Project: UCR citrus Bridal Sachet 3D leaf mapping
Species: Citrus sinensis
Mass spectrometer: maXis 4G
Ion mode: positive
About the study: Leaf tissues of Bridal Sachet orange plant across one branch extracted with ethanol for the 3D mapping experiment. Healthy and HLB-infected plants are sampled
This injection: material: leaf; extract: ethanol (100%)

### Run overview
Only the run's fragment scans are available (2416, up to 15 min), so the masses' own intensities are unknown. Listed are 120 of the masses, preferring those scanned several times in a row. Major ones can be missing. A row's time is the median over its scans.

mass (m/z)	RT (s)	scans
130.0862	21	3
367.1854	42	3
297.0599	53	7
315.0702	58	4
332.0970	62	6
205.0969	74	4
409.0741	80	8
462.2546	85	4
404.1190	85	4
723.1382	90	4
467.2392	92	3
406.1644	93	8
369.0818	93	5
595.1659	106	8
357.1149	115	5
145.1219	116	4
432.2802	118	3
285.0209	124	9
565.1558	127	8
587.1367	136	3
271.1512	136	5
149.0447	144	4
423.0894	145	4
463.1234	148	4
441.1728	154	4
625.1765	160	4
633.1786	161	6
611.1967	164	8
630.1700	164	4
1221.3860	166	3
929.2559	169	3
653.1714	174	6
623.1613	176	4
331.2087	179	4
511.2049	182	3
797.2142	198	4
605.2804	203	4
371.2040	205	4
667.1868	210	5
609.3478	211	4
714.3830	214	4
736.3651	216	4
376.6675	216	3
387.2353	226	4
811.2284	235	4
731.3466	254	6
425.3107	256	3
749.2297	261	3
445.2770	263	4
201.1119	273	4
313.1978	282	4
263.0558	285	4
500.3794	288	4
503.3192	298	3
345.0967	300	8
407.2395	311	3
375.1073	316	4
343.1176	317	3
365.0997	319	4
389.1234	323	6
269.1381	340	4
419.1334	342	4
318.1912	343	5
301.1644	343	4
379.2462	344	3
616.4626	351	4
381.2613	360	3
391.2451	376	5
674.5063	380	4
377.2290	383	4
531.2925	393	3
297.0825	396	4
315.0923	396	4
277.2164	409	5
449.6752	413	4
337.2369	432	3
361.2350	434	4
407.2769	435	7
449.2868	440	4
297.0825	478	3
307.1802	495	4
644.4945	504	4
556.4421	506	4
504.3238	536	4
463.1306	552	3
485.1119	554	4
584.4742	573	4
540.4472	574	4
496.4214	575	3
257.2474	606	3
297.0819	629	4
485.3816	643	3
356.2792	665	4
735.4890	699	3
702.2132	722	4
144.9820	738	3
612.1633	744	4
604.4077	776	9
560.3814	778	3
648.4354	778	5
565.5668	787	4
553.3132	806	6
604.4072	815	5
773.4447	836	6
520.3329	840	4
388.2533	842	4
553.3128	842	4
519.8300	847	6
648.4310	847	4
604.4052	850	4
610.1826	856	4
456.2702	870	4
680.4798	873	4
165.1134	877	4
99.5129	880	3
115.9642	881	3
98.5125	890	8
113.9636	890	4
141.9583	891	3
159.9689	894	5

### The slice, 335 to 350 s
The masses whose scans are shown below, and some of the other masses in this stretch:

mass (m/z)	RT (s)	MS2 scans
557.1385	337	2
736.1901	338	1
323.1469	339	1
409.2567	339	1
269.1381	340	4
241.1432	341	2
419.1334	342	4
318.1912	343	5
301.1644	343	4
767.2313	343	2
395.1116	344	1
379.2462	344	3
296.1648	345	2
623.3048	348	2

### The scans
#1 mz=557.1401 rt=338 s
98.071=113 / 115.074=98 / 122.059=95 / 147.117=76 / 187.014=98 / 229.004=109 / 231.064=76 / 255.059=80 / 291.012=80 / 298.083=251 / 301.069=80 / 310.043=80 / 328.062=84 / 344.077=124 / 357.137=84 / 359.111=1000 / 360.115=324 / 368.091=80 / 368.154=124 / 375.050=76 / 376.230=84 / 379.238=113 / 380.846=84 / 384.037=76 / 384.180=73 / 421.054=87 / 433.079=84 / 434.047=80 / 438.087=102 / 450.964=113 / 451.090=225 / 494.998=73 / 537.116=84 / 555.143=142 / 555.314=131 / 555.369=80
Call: Best ion formula, uncertain: C26H30KO11+. This scan alone may not settle the call.
Annotated peaks:
- 421.054: C17H18KO10+ (C9H12O lost)
- 375.050: C16H16KO8+ (C10H14O3 lost)
- 231.064: C13H11O4+
- 187.014: C9H8KO2+
- 147.117: C11H15+
- 115.074: C6H11O2+

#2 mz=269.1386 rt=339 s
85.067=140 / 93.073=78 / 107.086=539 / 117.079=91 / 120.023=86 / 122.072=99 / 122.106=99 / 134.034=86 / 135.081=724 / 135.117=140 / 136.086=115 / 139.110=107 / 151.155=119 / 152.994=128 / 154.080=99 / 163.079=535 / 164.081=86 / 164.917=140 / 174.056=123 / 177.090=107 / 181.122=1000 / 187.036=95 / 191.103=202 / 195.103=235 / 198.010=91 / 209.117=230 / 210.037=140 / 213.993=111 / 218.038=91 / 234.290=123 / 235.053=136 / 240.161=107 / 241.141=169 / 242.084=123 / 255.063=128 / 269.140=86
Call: Best ion formula, uncertain: C14H21O5+.
Candidates for C14H20O5 [M+H]+, with the chance of each:
- CC=CCC1(C(=O)OCC)CCC(OC(C)=O)C1=O, p=0.04
- C=CCC1(C(=O)OCC)CCC(C)(OC(C)=O)C1=O, p=0.04
- C=C(COC(C)=O)CC1(C(=O)OCC)CCCC1=O, p=0.03
- not listed, p=0.89
Annotated peaks:
- 269.140: precursor
- 241.141: C13H21O4+ (CO lost)
- 209.117: C12H17O3+ (C2H4O2 lost)
- 181.122: C11H17O2+ (C3H4O3 lost)
- 177.090: C11H13O2+ (C3H8O3 lost)
- 139.110: C9H15O+ (C5H6O4 lost)
- 135.117: C10H15+ (C4H6O5 lost)
- 135.081: C9H11O+ (C5H10O4 lost)
- 107.086: C8H11+ (C6H10O5 lost)

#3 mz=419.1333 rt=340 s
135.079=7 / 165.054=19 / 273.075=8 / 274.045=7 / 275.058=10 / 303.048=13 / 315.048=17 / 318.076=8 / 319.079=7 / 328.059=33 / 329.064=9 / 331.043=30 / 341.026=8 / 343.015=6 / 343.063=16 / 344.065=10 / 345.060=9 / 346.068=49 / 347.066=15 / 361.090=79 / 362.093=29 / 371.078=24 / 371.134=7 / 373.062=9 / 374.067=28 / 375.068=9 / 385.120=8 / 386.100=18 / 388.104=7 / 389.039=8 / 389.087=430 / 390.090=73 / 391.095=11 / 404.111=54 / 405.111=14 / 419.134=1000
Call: [M+H]+ of C21H22O9; a weak lead is 7-Hydroxy-3,3',4',5,6,8-hexamethoxyflavone, COc1ccc(-c2oc3c(OC)c(O)c(OC)c(OC)c3c(=O)c2OC)cc1OC or something close to it. Likely class: Flavonoids.
Annotated peaks:
- 419.134: precursor
- 389.087: C19H17O9+ (C2H6 lost)
- 371.078: C19H15O8+
- 361.090: C18H17O8+ (C3H6O lost)
- 331.043: C16H11O8+ (C5H12O lost)
- 165.054: C9H9O3+

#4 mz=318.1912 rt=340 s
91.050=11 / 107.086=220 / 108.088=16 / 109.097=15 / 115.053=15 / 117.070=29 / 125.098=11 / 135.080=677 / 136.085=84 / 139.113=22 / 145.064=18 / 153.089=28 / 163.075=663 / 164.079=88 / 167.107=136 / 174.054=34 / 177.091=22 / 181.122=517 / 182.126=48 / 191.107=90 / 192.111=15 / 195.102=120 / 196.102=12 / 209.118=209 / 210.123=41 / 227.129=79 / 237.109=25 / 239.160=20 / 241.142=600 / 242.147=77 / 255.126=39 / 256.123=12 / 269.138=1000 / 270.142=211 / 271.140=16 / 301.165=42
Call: C15H28NO6+; most likely C15H24O6 as [M+NH4]+. No structure assigned.
Annotated peaks:
- 301.165: C15H25O6+ (NH3 lost)
- 269.138: C14H21O5+
- 241.142: C13H21O4+ (C2H7NO2 lost)
- 227.129: C12H19O4+ (C3H9NO2 lost)
- 209.118: C12H17O3+
- 191.107: C12H15O2+
- 181.122: C11H17O2+ (C4H11NO4 lost)
- 167.107: C10H15O2+ (C5H13NO4 lost)
- 163.075: C10H11O2+
- 135.080: C9H11O+
- 107.086: C8H11+

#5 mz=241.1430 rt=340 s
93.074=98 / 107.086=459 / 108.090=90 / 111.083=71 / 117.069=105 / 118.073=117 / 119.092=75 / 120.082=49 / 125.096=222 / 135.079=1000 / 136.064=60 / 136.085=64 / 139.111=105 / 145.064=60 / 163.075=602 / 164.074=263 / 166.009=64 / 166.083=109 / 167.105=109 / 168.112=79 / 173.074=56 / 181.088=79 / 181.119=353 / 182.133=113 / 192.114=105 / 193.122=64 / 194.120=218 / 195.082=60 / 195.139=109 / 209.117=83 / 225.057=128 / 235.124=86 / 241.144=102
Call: Best ion formula, uncertain: C13H21O4+.
Candidates for C13H20O4 [M+H]+, with the chance of each:
- CC(C)OC(=O)C1C(C)CC2(C)CC1C(=O)O2, p=0.10
- CC(=CC1C(C(=O)OC(C)C)C1(C)C)C(=O)O, p=0.03
- not listed, p=0.87
Annotated peaks:
- 241.144: precursor
- 209.117: C12H17O3+ (CH4O lost)
- 195.139: C12H19O2+ (CH2O2 lost)
- 193.122: C12H17O2+ (CH4O2 lost)
- 167.105: C10H15O2+ (C3H6O2 lost)
- 163.075: C10H11O2+
- 145.064: C10H9O+
- 139.111: C9H15O+ (C4H6O3 lost)
- 135.079: C9H11O+ (C4H10O3 lost)
- 125.096: C8H13O+ (C5H8O3 lost)
- 117.069: C9H9+
- 107.086: C8H11+ (C5H10O4 lost)

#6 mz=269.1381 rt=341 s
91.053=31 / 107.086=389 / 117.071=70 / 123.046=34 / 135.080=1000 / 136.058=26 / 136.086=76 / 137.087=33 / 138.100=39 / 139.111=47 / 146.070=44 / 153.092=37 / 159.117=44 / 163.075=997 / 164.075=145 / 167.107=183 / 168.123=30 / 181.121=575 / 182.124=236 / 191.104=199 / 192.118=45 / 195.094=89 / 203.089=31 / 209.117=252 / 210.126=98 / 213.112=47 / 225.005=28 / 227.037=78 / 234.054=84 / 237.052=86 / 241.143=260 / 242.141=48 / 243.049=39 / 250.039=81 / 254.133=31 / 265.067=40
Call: Ion formula C14H21O5+; adduct and structure open.
Annotated peaks:
- 241.143: C13H21O4+ (CO lost)
- 213.112: C11H17O4+ (C3H4O lost)
- 209.117: C12H17O3+ (C2H4O2 lost)
- 181.121: C11H17O2+ (C3H4O3 lost)
- 167.107: C10H15O2+ (C4H6O3 lost)
- 163.075: C10H11O2+ (C4H10O3 lost)
- 159.117: C12H15+ (C2H6O5 lost)
- 139.111: C9H15O+ (C5H6O4 lost)
- 135.080: C9H11O+ (C5H10O4 lost)
- 107.086: C8H11+ (C6H10O5 lost)

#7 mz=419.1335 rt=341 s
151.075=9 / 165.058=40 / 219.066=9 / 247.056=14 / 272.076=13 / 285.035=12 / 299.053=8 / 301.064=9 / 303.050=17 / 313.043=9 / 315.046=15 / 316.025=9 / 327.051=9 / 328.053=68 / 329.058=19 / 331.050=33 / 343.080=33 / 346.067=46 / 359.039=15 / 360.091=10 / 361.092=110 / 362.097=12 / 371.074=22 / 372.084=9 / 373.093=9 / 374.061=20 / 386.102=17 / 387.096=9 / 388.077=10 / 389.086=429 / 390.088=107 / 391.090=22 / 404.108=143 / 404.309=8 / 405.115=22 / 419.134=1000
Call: [M+H]+ of C21H22O9; a weak lead is 7-Hydroxy-3,3',4',5,6,8-hexamethoxyflavone, COc1ccc(-c2oc3c(OC)c(O)c(OC)c(OC)c3c(=O)c2OC)cc1OC or something close to it. Likely class: Flavonoids.
Annotated peaks:
- 419.134: precursor
- 405.115: C20H21O9+ (CH2 lost)
- 389.086: C19H17O9+ (C2H6 lost)
- 371.074: C19H15O8+
- 361.092: C18H17O8+ (C3H6O lost)
- 343.080: C18H15O7+ (C3H8O2 lost)
- 303.050: C15H11O7+ (C6H12O2 lost)

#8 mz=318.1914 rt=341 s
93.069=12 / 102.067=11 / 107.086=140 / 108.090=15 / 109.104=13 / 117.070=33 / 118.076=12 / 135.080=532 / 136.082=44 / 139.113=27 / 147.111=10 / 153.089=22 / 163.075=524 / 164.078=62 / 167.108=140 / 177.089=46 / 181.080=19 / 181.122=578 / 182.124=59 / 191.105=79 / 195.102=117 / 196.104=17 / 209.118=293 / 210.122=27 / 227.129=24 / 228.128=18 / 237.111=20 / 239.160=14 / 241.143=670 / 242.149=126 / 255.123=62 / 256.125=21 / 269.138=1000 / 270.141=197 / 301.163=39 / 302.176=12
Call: C15H28NO6+; most likely C15H24O6 as [M+NH4]+. No structure assigned.
Annotated peaks:
- 269.138: C14H21O5+
- 255.123: C13H19O5+
- 241.143: C13H21O4+ (C2H7NO2 lost)
- 209.118: C12H17O3+
- 191.105: C12H15O2+
- 181.122: C11H17O2+ (C4H11NO4 lost)
- 163.075: C10H11O2+
- 135.080: C9H11O+
- 107.086: C8H11+

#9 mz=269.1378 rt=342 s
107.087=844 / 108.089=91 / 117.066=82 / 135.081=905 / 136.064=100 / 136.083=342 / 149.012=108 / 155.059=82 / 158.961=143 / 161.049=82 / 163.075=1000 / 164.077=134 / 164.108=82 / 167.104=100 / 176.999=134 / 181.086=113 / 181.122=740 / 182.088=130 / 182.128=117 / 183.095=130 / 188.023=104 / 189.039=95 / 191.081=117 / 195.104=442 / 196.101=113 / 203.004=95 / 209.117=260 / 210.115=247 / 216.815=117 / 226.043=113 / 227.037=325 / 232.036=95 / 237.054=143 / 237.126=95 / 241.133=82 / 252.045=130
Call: Ion formula C14H21O5+; adduct and structure open. This scan alone may not settle the call.

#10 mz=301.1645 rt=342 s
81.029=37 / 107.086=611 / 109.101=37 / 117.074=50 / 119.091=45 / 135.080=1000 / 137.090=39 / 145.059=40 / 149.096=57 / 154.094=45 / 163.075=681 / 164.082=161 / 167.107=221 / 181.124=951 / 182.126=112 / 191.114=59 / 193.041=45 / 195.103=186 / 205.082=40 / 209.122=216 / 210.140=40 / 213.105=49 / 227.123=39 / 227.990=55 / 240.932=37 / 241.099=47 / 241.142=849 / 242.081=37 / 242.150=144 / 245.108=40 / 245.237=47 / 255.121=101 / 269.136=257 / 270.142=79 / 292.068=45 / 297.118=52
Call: Comes out with scan 4, and together they fit one molecule, C15H24O6, as [M+NH4]+ there and [M+H]+ here. That would make the ion C15H25O6+.
Annotated peaks:
- 269.136: C14H21O5+ (CH4O lost)
- 255.121: C13H19O5+ (C2H6O lost)
- 241.142: C13H21O4+ (C2H4O2 lost)
- 195.103: C11H15O3+ (C4H10O3 lost)
- 167.107: C10H15O2+ (C5H10O4 lost)
- 163.075: C10H11O2+
- 149.096: C10H13O+ (C5H12O5 lost)
- 135.080: C9H11O+ (C6H14O5 lost)
- 107.086: C8H11+ (C7H14O6 lost)

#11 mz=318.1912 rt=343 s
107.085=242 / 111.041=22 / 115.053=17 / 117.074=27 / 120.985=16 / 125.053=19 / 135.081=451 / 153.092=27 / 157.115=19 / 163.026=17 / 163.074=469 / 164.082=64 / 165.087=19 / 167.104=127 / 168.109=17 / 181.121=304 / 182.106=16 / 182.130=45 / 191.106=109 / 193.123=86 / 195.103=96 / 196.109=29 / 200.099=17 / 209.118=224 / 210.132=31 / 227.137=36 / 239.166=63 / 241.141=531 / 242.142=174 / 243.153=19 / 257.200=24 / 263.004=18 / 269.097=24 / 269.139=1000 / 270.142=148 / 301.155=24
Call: C15H28NO6+; most likely C15H24O6 as [M+NH4]+. No structure assigned.
Annotated peaks:
- 269.139: C14H21O5+
- 241.141: C13H21O4+ (C2H7NO2 lost)
- 209.118: C12H17O3+
- 193.123: C12H17O2+
- 191.106: C12H15O2+
- 181.121: C11H17O2+ (C4H11NO4 lost)
- 163.074: C10H11O2+
- 135.081: C9H11O+
- 107.085: C8H11+

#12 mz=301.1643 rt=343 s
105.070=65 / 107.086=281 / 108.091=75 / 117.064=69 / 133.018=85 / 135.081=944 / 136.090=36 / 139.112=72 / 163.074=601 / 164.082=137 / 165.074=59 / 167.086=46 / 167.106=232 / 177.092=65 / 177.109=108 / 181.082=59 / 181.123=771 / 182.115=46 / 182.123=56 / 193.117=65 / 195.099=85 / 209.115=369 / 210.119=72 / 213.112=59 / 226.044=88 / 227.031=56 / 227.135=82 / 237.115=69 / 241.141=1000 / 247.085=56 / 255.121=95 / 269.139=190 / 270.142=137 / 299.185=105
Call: Comes out with scan 4, and the two masses fit one molecule, C15H24O6, as [M+NH4]+ there and [M+H]+ here. The ion is then C15H25O6+.
Annotated peaks:
- 269.139: C14H21O5+ (CH4O lost)
- 255.121: C13H19O5+ (C2H6O lost)
- 241.141: C13H21O4+ (C2H4O2 lost)
- 213.112: C11H17O4+ (C4H8O2 lost)
- 209.115: C12H17O3+ (C3H8O3 lost)
- 195.099: C11H15O3+ (C4H10O3 lost)
- 181.123: C11H17O2+ (C4H8O4 lost)
- 167.106: C10H15O2+ (C5H10O4 lost)
- 167.086: C13H11+
- 165.074: C6H13O5+ (C9H12O lost)
- 163.074: C10H11O2+
- 139.112: C9H15O+ (C6H10O5 lost)
- 135.081: C9H11O+ (C6H14O5 lost)
- 107.086: C8H11+ (C7H14O6 lost)
- 105.070: C8H9+ (C7H16O6 lost)

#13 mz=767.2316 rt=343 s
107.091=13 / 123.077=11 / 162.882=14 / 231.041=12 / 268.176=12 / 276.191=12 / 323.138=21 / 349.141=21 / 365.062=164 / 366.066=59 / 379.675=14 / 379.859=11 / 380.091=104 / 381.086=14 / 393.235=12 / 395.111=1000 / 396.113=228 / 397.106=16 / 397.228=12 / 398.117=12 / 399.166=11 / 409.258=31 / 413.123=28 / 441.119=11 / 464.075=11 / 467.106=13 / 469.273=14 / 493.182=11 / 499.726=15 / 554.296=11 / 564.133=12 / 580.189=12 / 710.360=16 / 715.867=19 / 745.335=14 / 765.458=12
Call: Ion formula C40H40NaO14+; adduct and structure open. Likely class: Flavonoids.

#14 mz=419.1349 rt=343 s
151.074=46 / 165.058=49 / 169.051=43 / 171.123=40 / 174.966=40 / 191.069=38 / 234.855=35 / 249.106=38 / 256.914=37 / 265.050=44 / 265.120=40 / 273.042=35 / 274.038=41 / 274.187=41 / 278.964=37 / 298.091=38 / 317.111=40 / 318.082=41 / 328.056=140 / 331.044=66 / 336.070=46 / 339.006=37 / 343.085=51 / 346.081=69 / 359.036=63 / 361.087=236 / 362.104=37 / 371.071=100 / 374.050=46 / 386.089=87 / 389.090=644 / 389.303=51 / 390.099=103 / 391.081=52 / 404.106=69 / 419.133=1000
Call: C21H23O9+; most likely C21H22O9 as [M+H]+. No structure assigned.

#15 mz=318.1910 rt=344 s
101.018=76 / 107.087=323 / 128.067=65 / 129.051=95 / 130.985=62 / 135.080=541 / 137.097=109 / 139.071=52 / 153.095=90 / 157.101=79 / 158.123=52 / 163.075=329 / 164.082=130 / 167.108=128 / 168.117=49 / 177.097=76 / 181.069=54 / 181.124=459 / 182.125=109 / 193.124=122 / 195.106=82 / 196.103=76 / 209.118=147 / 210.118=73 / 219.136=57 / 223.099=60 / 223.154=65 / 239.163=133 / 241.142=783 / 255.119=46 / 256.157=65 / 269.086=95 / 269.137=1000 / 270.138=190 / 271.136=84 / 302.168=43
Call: C15H28NO6+; most likely C15H24O6 as [M+NH4]+. No structure assigned.
Annotated peaks:
- 269.137: C14H21O5+
- 255.119: C13H19O5+
- 241.142: C13H21O4+ (C2H7NO2 lost)
- 239.163: C14H23O3+ (CH5NO3 lost)
- 223.154: C10H23O5+ (C5H5NO lost)
- 219.136: C14H19O2+
- 209.118: C12H17O3+
- 181.069: C6H13O6+ (C9H15N lost)
- 163.075: C10H11O2+
- 157.101: C12H13+
- 137.097: C9H13O+ (C6H15NO5 lost)
- 135.080: C9H11O+
- 107.087: C8H11+

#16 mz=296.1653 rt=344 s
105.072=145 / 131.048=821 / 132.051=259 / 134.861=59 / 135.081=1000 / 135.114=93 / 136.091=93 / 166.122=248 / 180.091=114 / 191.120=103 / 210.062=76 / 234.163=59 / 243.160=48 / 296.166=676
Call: [M+H]+ of C19H21NO2; best candidate, uncertain: Herclavine, COc1ccc(CCN(C)C(=O)C=Cc2ccccc2)cc1. This scan alone may not settle the call.
Candidates for C19H21NO2 [M+H]+, with the chance of each:
- Herclavine, COc1ccc(CCN(C)C(=O)C=Cc2ccccc2)cc1, p=0.50
- CC(NC(=O)C=Cc1ccccc1)=C1C(=O)CC2C1C2(C)C, p=0.05
- not listed, p=0.45
Annotated peaks:
- 296.166: precursor
- 166.122: C10H16NO+ (C9H6O lost)
- 135.081: C9H11O+ (C10H11NO lost)
- 131.048: C9H7O+ (C10H15NO lost)

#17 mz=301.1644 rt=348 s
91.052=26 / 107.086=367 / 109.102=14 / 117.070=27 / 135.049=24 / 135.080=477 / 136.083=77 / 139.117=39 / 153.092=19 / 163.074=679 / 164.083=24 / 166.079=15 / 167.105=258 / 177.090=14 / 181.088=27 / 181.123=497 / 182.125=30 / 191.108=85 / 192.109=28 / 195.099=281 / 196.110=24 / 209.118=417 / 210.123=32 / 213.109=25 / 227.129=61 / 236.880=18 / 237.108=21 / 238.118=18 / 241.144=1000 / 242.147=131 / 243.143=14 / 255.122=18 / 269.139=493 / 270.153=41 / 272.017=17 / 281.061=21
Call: Appears at about the same time as scan 4, and the two masses fit one molecule, C15H24O6, as [M+NH4]+ there and [M+H]+ here. That would make the ion C15H25O6+.
Annotated peaks:
- 269.139: C14H21O5+ (CH4O lost)
- 241.144: C13H21O4+ (C2H4O2 lost)
- 227.129: C12H19O4+ (C3H6O2 lost)
- 209.118: C12H17O3+ (C3H8O3 lost)
- 195.099: C11H15O3+ (C4H10O3 lost)
- 181.123: C11H17O2+ (C4H8O4 lost)
- 167.105: C10H15O2+ (C5H10O4 lost)
- 163.074: C10H11O2+
- 135.080: C9H11O+ (C6H14O5 lost)
- 107.086: C8H11+ (C7H14O6 lost)

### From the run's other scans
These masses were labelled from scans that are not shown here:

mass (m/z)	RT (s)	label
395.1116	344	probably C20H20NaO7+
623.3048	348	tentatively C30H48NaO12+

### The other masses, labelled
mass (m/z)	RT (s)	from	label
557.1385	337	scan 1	tentatively C26H30KO11+
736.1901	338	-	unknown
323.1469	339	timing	probably [M+Na]+ of the molecule that gives 301.1644 (C15H24O6)
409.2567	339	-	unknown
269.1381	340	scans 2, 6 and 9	tentatively C14H21O5+
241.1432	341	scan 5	tentatively C13H21O4+
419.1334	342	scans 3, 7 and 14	tentatively 7-Hydroxy-3,3',4',5,6,8-hexamethoxyflavone or an isomer, C21H22O9 [M+H]+
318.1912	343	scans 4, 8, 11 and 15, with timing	probably [M+NH4]+ of the molecule that gives 301.1644 (C15H24O6)
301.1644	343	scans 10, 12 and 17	probably C15H24O6 [M+H]+
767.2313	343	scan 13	C40H40NaO14+
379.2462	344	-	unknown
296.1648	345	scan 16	tentatively Herclavine, C19H21NO2 [M+H]+

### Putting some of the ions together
- At 343 s, 3 masses probably come from one molecule, C15H24O6: 301.1644 [M+H]+, 323.1469 [M+Na]+ and 318.1912 [M+NH4]+.